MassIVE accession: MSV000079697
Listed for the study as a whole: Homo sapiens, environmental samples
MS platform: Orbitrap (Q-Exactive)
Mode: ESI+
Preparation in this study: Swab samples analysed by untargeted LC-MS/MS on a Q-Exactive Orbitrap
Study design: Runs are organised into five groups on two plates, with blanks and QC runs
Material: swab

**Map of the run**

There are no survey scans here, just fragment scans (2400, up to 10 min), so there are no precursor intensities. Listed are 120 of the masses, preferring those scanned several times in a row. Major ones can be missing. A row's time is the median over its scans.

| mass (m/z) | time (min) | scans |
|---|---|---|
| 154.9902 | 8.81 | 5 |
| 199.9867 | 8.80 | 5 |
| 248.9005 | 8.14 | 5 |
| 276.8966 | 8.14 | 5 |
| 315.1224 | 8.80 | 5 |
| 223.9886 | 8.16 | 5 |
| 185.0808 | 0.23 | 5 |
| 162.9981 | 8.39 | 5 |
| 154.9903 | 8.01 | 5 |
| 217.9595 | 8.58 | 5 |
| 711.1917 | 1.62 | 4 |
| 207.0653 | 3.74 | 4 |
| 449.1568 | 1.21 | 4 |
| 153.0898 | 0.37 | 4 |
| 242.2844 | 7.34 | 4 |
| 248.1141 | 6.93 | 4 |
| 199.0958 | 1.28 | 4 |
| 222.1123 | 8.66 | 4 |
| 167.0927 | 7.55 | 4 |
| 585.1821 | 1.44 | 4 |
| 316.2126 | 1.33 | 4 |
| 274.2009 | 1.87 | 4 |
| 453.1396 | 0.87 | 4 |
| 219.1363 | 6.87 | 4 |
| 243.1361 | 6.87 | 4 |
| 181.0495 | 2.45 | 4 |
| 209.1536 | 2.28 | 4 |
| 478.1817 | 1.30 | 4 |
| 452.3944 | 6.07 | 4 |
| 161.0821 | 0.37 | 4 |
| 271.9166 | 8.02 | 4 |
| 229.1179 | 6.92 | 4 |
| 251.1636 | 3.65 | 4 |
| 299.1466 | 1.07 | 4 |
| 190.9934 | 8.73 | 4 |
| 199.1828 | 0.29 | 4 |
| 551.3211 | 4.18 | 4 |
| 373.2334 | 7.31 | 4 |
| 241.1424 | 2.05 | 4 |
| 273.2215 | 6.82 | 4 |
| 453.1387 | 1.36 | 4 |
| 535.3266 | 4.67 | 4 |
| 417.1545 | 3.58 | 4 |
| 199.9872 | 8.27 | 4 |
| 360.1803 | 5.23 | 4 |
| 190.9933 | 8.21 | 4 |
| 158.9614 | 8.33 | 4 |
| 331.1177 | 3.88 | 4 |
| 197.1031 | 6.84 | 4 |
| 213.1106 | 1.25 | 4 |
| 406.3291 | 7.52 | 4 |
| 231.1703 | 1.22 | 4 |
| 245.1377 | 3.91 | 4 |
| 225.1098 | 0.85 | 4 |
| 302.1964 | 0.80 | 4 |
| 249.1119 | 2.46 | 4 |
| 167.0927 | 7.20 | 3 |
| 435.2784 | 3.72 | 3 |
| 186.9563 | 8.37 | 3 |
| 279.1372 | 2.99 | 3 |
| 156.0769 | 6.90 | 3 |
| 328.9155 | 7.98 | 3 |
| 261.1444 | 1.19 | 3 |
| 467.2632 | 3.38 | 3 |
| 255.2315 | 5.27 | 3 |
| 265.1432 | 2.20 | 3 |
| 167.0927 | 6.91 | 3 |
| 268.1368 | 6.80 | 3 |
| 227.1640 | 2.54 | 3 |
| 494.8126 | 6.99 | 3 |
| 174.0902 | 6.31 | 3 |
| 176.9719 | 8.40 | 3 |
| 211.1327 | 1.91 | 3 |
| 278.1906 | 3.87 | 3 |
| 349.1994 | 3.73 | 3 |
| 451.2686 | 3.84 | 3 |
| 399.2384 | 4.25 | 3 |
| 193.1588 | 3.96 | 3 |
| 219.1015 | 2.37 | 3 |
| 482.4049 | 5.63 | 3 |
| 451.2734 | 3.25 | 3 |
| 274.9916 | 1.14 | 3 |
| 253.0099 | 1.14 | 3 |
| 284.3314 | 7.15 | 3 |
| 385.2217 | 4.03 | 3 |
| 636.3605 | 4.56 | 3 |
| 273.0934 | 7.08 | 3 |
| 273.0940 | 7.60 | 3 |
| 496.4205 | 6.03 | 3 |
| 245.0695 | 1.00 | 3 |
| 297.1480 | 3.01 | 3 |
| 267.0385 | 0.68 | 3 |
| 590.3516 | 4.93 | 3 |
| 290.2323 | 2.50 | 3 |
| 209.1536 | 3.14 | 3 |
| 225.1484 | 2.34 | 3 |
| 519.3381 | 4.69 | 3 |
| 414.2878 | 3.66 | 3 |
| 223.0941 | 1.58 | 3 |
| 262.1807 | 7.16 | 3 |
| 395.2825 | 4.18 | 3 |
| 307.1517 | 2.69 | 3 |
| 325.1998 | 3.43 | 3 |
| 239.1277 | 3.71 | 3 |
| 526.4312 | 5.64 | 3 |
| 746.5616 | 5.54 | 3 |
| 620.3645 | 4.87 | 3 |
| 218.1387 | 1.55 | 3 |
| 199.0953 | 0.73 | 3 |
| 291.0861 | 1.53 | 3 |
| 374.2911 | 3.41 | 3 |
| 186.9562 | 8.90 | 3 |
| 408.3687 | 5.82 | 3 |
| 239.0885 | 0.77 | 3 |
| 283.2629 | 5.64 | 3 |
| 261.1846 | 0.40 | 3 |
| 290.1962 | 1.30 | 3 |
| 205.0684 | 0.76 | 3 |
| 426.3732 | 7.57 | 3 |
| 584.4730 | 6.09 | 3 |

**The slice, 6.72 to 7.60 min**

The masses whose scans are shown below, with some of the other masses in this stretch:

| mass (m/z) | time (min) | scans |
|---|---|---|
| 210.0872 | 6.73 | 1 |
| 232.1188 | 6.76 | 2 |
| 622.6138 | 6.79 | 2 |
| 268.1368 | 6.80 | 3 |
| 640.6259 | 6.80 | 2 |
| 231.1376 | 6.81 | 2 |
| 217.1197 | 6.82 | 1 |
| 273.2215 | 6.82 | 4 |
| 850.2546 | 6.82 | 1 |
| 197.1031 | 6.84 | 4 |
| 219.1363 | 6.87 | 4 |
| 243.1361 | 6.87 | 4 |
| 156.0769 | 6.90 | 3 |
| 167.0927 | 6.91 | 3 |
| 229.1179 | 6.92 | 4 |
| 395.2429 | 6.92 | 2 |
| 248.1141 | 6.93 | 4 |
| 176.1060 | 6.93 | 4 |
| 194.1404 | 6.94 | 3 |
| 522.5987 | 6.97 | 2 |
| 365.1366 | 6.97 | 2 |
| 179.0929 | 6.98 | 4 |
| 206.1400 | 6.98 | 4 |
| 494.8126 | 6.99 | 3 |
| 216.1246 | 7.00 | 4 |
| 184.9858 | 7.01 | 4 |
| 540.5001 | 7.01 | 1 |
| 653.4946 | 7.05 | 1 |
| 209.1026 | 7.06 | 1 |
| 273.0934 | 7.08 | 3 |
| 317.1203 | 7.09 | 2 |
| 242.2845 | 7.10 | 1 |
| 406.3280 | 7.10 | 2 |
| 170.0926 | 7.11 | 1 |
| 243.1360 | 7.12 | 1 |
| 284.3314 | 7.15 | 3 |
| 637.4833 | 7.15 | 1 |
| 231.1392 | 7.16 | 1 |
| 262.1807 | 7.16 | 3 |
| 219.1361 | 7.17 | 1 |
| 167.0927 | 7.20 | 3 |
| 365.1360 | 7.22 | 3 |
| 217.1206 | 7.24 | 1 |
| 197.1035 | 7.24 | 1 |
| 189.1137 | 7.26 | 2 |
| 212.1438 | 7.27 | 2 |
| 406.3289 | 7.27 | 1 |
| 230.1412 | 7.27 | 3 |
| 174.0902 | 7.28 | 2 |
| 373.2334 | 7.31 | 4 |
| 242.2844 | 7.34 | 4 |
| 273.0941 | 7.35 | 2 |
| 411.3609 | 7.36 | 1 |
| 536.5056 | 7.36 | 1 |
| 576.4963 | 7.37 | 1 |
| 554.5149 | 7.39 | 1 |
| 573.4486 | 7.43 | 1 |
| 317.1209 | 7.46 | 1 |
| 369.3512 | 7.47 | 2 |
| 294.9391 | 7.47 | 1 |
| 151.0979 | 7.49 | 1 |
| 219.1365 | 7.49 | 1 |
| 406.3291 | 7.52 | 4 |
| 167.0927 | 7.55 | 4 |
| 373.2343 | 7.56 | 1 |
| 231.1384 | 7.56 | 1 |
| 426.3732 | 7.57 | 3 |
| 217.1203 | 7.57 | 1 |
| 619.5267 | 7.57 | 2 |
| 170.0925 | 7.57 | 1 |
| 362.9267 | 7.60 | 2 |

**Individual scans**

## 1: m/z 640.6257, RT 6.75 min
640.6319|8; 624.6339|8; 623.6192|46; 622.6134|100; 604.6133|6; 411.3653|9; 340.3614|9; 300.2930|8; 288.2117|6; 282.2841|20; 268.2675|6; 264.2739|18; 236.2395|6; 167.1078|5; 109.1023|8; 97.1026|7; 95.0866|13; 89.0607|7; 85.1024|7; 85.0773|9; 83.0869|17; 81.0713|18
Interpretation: Likely formula C40H81NO4 ([M+H]+, ion C40H82NO4+). A better scan would help confirm this.
Assigned peaks: 640.6319 C40H82NO4+ (precursor); 622.6134 C40H80NO3+ (loss of H2O); 167.1078 C10H15O2+

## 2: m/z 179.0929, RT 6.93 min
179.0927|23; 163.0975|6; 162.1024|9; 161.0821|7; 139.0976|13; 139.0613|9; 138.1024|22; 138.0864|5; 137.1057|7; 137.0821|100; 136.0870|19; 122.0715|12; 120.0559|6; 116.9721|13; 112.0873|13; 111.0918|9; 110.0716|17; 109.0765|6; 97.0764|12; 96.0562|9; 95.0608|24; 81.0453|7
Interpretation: Likely formula C8H10N4O ([M+H]+, ion C8H11N4O+).
Assigned peaks: 179.0927 C8H11N4O+ (precursor); 161.0821 C8H9N4+ (loss of H2O); 139.0613 C5H7N4O+ (loss of C3H4); 137.0821 C6H9N4+ (loss of C2H2O); 136.0870 C7H10N3+ (loss of HNCO); 122.0715 C6H8N3+ (loss of C2H3NO); 120.0559 C6H6N3+ (loss of C2H5NO); 112.0873 C5H10N3+ (loss of C3HNO); 111.0918 C6H11N2+ (loss of C2N2O); 110.0716 C5H8N3+ (loss of C3H3NO); 109.0765 C6H9N2+ (loss of C2H2N2O); 97.0764 C5H9N2+ (loss of C3H2N2O); 96.0562 C4H6N3+ (loss of C4H5NO); 95.0608 C5H7N2+ (loss of C3H4N2O); 81.0453 C4H5N2+ (loss of C4H6N2O)

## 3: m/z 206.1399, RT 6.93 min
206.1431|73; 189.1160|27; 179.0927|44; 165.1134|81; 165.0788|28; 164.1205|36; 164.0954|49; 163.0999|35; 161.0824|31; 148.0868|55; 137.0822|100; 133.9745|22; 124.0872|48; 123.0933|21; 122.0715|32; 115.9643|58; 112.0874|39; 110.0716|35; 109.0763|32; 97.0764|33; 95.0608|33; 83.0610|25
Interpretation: Mass differences fit C2H7N to 161.0824. Small ions: 165.1134 C8H13N4+, 161.0824 C8H9N4+, 148.0868 C8H10N3+, 137.0822 C6H9N4+, 124.0872 C6H10N3+, 122.0715 C6H8N3+, 110.0716 C5H8N3+, 109.0763 C6H9N2+, 97.0764 C5H9N2+, 95.0608 C5H7N2+, 83.0610 C4H7N2+. Formula: undetermined. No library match.

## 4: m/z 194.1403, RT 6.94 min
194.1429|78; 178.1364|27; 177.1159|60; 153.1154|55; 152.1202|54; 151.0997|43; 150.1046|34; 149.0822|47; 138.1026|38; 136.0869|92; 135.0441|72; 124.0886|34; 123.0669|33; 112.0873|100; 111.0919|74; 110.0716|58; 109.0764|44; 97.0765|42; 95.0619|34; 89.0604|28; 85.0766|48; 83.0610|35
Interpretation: Mass differences fit C2H7N to 149.0822. Ranked ion formulas (unconfirmed): C9H16N5+, score 0.79. If right, neutral C9H15N5, [M+H]+. If C9H16N5+: fragments: 149.0822 C7H9N4+, 138.1026 C7H12N3+, 136.0869 C7H10N3+, 112.0873 C5H10N3+, 111.0919 C6H11N2+, 110.0716 C5H8N3+, 109.0764 C6H9N2+, 97.0765 C5H9N2+, 85.0766 C4H9N2+, 83.0610 C4H7N2+. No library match.

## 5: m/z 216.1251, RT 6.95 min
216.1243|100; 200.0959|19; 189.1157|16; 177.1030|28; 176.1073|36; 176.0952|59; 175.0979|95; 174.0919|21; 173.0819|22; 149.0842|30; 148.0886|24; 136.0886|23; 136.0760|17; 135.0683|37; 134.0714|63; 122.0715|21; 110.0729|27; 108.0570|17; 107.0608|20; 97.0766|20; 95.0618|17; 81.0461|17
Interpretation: Tentative composition C11H14N5+. A better scan would help confirm this. Some main peaks are unassigned, so the spectrum may be mixed.

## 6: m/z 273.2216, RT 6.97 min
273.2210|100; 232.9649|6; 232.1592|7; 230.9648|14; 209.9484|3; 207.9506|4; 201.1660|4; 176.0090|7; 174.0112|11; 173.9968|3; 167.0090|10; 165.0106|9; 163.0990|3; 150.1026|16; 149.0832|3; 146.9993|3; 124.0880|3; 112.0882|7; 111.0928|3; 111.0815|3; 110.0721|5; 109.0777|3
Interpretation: Tentative composition C19H29O+. A better scan would help confirm this.

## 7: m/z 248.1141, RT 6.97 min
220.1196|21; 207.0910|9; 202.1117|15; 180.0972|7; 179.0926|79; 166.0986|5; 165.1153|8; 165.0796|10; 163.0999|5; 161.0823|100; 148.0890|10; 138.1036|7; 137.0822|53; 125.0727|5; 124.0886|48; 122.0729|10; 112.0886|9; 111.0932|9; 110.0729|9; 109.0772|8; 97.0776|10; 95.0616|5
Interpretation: Tentative composition C11H14N5O2+.
Assigned peaks: 220.1196 C10H14N5O+ (loss of CO); 179.0926 C8H11N4O+ (loss of C3H3NO); 161.0823 C8H9N4+ (loss of C3H5NO2); 138.1036 C7H12N3+; 137.0822 C6H9N4+

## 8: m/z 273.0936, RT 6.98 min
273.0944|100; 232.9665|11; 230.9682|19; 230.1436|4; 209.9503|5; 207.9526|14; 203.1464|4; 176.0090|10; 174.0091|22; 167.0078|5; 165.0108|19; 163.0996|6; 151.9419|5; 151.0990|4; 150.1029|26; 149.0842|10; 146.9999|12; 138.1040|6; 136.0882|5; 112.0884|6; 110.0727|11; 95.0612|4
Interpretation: Formula: undetermined. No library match.

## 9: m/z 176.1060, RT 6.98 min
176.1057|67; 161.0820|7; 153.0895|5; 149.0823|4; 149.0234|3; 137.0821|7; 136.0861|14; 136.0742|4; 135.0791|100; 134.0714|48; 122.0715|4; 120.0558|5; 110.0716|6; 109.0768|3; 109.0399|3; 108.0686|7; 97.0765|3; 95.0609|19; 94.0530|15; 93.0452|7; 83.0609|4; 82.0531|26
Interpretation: Tentative composition C11H14NO+. A better scan would help confirm this.

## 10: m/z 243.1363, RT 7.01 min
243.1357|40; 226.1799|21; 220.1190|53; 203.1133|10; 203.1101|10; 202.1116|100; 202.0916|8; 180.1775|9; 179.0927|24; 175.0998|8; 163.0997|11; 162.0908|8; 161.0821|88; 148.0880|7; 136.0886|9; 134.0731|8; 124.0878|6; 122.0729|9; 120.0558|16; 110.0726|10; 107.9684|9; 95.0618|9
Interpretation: Composition C12H15N6+; not identified further. Another ion of the same compound would help confirm this.

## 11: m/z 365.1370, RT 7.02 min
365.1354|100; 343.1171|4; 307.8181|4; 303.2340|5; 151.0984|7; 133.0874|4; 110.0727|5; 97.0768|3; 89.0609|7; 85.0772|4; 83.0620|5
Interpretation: Tentative composition C20H22NaO5+. A better scan would help confirm this.

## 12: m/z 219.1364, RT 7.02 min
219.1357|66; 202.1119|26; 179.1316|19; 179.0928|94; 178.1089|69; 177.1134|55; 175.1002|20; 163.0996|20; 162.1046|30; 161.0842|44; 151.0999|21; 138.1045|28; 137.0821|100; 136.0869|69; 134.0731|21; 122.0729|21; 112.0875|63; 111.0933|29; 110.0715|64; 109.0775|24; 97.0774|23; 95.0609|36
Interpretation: The ion at 110.0715 would be the monomer if this is a proton-bound dimer. Small ions: 137.0821 C6H9N4+, 136.0869 C7H10N3+, 110.0715 C5H8N3+. Formula: undetermined. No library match.

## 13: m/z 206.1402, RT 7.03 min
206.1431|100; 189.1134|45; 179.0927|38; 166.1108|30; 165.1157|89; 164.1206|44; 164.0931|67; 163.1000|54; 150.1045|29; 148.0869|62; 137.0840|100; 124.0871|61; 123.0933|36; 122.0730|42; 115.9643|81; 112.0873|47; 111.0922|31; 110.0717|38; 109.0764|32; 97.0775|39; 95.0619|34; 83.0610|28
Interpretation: Mass differences fit NH3 to 189.1134, C3H6 to 164.0931. Small ions: 164.0931 C7H10N5+, 148.0869 C8H10N3+, 124.0871 C6H10N3+, 112.0873 C5H10N3+, 111.0922 C6H11N2+, 109.0764 C6H9N2+, 83.0610 C4H7N2+. Formula: undetermined. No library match.

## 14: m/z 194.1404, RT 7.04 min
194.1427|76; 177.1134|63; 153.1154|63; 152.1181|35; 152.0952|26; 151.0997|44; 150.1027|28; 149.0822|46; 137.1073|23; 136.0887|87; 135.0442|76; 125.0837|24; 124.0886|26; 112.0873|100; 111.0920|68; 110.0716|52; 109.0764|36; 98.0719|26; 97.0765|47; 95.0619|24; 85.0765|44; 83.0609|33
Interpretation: Composition C9H16N5+; not identified further.

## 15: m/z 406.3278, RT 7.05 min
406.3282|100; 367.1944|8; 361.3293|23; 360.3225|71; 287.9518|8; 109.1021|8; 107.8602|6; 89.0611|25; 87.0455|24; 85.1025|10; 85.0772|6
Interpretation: Tentative composition C23H45NNaO3+. A better scan would help confirm this.

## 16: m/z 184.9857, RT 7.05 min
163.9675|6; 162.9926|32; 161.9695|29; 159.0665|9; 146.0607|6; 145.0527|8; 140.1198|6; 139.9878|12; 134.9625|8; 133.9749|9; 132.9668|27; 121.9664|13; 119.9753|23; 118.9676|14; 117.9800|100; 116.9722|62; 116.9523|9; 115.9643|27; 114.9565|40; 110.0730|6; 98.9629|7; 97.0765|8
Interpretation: Reads as inorganic or metal-containing ion.

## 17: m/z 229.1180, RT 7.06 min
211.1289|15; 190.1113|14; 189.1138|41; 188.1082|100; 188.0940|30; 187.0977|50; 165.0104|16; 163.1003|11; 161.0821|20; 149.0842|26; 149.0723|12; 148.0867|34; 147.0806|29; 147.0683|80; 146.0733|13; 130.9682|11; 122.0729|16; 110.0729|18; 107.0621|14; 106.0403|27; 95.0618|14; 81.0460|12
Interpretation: Small ions: 161.0821 C8H9N4+, 148.0867 C8H10N3+, 106.0403 C5H4N3+. Formula: undetermined. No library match.

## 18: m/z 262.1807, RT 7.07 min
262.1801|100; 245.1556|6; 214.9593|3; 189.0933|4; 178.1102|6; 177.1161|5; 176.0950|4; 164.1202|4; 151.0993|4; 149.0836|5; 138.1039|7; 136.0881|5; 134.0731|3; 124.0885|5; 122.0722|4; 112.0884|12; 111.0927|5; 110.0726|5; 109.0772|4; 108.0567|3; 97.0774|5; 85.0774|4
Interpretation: Tentative composition C16H24NO2+.
Assigned peaks: 262.1801 C16H24NO2+ (precursor); 164.1202 C11H16O+•; 151.0993 C9H13NO+•; 149.0836 C9H11NO+•; 136.0881 C9H12O+•; 134.0731 C9H10O+•; 122.0722 C8H10O+•; 108.0567 C7H8O+•

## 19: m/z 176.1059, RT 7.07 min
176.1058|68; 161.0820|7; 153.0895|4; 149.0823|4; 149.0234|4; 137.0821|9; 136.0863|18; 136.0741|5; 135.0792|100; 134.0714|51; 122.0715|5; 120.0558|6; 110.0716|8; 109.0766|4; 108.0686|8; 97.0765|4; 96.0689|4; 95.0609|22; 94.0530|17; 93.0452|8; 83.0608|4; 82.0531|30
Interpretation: Small ions: 137.0821 C6H9N4+, 134.0714 C7H8N3+, 122.0715 C6H8N3+, 120.0558 C6H6N3+, 110.0716 C5H8N3+. Formula: undetermined. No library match.

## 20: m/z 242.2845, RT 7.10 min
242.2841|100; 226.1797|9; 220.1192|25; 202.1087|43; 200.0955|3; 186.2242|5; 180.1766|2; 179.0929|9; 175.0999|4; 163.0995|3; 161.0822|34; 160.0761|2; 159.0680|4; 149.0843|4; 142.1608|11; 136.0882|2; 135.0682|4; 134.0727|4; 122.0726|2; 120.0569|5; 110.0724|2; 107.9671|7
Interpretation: Tentative composition C16H36N+. Some main peaks are unassigned, so the spectrum may be mixed.

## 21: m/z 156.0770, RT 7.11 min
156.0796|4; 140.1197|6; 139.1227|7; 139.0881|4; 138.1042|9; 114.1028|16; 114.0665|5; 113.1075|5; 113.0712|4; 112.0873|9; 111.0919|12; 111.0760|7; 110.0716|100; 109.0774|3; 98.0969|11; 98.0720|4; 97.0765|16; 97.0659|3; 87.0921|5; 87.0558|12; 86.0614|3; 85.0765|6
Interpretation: [M+H]+ of C6H9N3O2; best candidate, uncertain: histidine, NC(Cc1c[nH]cn1)C(=O)O.
Ranked candidates for C6H9N3O2 [M+H]+: 0.54 histidine, NC(Cc1c[nH]cn1)C(=O)O; 0.46 none of these
Assigned peaks: 114.0665 C4H8N3O+ (loss of C2H2O); 112.0873 C5H10N3+ (loss of CO2); 110.0716 C5H8N3+ (loss of CH2O2); 97.0765 C5H9N2+ (loss of CHNO2); 87.0558 C3H7N2O+ (loss of C3H3NO); 85.0765 C4H9N2+ (loss of C2HNO2)

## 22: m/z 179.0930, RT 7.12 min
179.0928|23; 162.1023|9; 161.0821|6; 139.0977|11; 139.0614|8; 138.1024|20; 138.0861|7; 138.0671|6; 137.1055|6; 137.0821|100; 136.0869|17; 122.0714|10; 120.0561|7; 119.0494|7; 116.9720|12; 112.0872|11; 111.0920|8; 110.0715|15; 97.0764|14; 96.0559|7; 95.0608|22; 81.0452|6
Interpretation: Likely formula C8H10N4O ([M+H]+, ion C8H11N4O+).
Assigned peaks: 179.0928 C8H11N4O+ (precursor); 161.0821 C8H9N4+ (loss of H2O); 139.0614 C5H7N4O+ (loss of C3H4); 138.0671 C6H8N3O+ (loss of C2H3N); 137.0821 C6H9N4+ (loss of C2H2O); 136.0869 C7H10N3+ (loss of HNCO); 122.0714 C6H8N3+ (loss of C2H3NO); 120.0561 C6H6N3+ (loss of C2H5NO); 112.0872 C5H10N3+ (loss of C3HNO); 111.0920 C6H11N2+ (loss of C2N2O); 110.0715 C5H8N3+ (loss of C3H3NO); 97.0764 C5H9N2+ (loss of C3H2N2O); 96.0559 C4H6N3+ (loss of C4H5NO); 95.0608 C5H7N2+ (loss of C3H4N2O); 81.0452 C4H5N2+ (loss of C4H6N2O)

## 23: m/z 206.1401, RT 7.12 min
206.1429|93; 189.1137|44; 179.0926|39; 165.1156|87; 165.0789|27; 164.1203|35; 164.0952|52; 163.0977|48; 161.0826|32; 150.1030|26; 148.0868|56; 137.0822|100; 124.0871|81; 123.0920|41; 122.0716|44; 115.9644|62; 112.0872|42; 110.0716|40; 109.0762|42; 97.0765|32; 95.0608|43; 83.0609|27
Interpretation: Mass differences fit NH3 to 189.1137, C2H7N to 161.0826. Small ions: 161.0826 C8H9N4+, 150.1030 C8H12N3+, 148.0868 C8H10N3+, 137.0822 C6H9N4+, 124.0871 C6H10N3+, 122.0716 C6H8N3+, 112.0872 C5H10N3+, 110.0716 C5H8N3+, 109.0762 C6H9N2+, 97.0765 C5H9N2+, 95.0608 C5H7N2+, 83.0609 C4H7N2+. Formula: undetermined. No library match.

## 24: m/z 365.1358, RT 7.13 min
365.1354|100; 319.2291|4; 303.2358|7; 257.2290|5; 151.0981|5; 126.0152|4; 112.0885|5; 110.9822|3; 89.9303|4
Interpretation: Tentative composition C20H22NaO5+. A better scan would help confirm this.

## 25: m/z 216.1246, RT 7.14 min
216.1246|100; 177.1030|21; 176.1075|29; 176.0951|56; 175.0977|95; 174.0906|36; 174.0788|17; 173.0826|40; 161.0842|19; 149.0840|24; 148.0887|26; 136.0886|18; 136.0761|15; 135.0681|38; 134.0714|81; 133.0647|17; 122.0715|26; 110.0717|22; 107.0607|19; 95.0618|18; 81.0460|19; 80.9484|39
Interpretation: Composition C11H14N5+; not identified further. A better scan would help confirm this.

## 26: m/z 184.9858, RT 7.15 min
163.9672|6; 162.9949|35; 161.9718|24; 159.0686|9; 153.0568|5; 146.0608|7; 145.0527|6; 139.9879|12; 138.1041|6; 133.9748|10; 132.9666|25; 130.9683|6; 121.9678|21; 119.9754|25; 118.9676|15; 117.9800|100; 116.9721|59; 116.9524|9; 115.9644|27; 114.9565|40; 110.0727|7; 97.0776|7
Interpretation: Reads as inorganic or metal-containing ion.

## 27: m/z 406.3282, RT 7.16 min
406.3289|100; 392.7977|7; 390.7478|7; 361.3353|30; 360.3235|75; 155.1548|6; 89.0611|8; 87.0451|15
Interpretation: Tentative composition C23H45NNaO3+. A better scan would help confirm this.
Assigned peaks: 406.3289 C23H45NNaO3+ (precursor); 360.3235 C22H43NNaO+ (loss of CH2O2); 87.0451 C4H7O2+

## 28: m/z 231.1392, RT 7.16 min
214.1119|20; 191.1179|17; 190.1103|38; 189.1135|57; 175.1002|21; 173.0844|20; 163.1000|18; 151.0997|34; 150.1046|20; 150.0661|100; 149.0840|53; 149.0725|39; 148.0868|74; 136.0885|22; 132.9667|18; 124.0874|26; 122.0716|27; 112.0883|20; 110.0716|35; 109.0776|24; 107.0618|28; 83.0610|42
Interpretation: Mass differences fit NH3 to 214.1119. Small ions: 110.0716 C5H8N3+, 83.0610 C4H7N2+. Formula: undetermined. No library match.

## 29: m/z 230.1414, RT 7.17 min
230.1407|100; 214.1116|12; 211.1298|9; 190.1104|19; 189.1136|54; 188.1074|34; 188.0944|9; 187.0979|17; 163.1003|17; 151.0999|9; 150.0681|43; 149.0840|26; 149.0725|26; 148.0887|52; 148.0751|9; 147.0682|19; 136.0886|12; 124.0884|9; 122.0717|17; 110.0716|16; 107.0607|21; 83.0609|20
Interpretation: Mass differences fit C3H6 to 188.0944. Small ions: 122.0717 C6H8N3+, 110.0716 C5H8N3+, 107.0607 C6H7N2+, 83.0609 C4H7N2+. Formula: undetermined. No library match.

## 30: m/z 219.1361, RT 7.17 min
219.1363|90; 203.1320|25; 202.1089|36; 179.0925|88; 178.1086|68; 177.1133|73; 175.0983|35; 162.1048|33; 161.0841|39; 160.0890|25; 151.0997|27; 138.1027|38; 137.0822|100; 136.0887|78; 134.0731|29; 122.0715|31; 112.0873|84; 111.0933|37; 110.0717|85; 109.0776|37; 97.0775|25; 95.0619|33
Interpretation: Tentative composition C10H15N6+. A better scan would help confirm this.

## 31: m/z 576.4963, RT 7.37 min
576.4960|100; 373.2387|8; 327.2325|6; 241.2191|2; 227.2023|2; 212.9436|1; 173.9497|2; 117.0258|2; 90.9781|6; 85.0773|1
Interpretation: Composition C34H67NNaO4+; not identified further. Another ion of the same compound would help confirm this.

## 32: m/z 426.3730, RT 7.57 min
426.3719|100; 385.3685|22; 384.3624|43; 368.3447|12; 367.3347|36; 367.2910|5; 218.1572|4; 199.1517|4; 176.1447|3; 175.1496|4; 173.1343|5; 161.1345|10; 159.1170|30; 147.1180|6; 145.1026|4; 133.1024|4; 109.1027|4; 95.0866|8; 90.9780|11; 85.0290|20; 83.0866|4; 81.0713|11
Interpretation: Tentative composition C29H48NO+. A better scan would help confirm this.
Assigned peaks: 426.3719 C29H48NO+ (precursor); 384.3624 C27H46N+ (loss of C2H2O); 368.3447 C27H44+•; 367.3347 C27H43+ (loss of C2H5NO); 159.1170 C12H15+

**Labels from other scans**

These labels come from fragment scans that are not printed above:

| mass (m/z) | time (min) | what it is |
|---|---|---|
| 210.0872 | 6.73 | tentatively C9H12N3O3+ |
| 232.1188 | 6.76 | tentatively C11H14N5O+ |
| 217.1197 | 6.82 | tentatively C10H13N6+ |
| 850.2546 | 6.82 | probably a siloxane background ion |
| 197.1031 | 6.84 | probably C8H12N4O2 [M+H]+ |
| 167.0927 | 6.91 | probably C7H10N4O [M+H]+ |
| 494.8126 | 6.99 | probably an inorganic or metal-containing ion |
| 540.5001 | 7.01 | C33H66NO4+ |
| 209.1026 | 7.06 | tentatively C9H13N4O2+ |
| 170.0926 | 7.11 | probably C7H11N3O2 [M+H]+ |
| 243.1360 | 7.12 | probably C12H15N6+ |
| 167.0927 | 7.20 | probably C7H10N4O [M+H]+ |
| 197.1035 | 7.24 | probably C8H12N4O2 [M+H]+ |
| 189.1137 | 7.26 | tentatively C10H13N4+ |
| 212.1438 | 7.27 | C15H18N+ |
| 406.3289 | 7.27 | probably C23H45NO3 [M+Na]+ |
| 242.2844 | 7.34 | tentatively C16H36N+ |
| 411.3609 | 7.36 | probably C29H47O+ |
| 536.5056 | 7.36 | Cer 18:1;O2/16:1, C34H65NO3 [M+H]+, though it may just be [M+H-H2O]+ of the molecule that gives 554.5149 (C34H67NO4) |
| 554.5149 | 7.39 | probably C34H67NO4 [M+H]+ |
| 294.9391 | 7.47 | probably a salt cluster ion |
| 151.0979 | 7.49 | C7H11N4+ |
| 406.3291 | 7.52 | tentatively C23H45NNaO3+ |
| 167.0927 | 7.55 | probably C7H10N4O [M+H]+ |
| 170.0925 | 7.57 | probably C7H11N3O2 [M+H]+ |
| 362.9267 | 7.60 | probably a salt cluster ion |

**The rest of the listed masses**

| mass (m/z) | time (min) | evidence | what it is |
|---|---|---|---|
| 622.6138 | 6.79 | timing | probably [M+H-H2O]+ of the molecule that gives 640.6259 (C40H81NO4) |
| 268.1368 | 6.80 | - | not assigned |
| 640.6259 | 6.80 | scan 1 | probably C40H81NO4 [M+H]+ |
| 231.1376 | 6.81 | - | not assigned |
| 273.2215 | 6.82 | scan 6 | tentatively C19H29O+ |
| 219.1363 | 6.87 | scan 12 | not assigned |
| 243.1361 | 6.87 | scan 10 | probably C12H15N6+ |
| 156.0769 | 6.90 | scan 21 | tentatively histidine, C6H9N3O2 [M+H]+ |
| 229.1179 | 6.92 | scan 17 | not assigned |
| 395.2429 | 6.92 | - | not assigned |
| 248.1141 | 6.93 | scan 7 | tentatively C11H14N5O2+ |
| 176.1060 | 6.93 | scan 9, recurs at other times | tentatively C11H14NO+ (perhaps background, or a peak's tail) |
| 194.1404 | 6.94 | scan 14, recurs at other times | probably C9H16N5+ (perhaps background, or a peak's tail) |
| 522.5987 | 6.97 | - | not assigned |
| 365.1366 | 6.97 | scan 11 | tentatively C20H22NaO5+ |
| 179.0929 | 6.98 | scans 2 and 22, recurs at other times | probably C8H10N4O [M+H]+ (perhaps background, or a peak's tail) |
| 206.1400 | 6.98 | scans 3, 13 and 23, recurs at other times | not assigned (perhaps background, or a peak's tail) |
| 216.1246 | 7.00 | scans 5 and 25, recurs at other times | tentatively C11H14N5+ (the spectrum may be mixed) (perhaps background, or a peak's tail) |
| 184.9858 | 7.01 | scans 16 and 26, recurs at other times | probably an inorganic or metal-containing ion (perhaps background, or a peak's tail) |
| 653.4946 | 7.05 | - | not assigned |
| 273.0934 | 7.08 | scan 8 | not assigned |
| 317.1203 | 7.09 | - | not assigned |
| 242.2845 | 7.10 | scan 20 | tentatively C16H36N+ (the spectrum may be mixed) |
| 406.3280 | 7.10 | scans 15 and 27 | tentatively C23H45NNaO3+ |
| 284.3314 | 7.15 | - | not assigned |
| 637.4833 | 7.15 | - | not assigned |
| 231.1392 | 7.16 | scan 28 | not assigned |
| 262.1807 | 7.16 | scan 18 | tentatively C16H24NO2+ |
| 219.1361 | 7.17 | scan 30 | tentatively C10H15N6+ |
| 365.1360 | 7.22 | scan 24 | tentatively C20H22NaO5+ |
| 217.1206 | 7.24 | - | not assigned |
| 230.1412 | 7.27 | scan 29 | not assigned |
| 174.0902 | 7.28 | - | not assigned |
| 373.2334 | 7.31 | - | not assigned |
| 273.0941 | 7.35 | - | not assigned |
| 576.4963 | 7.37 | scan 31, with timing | probably [M+Na]+ of the molecule that gives 554.5149 (C34H67NO4) |
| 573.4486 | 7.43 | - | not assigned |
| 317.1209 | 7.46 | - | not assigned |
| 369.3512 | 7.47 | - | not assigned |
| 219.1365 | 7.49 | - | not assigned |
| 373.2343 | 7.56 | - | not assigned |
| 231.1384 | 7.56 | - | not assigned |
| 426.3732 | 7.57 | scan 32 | tentatively C29H48NO+ |
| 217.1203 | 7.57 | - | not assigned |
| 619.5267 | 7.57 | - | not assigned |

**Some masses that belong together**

- At 6.80 min, 2 masses probably come from one molecule, C40H81NO4: 640.6259 [M+H]+ and 622.6138 [M+H-H2O]+.
- At 7.39 min, 2 masses probably come from one molecule, C34H67NO4: 554.5149 [M+H]+ and 576.4963 [M+Na]+.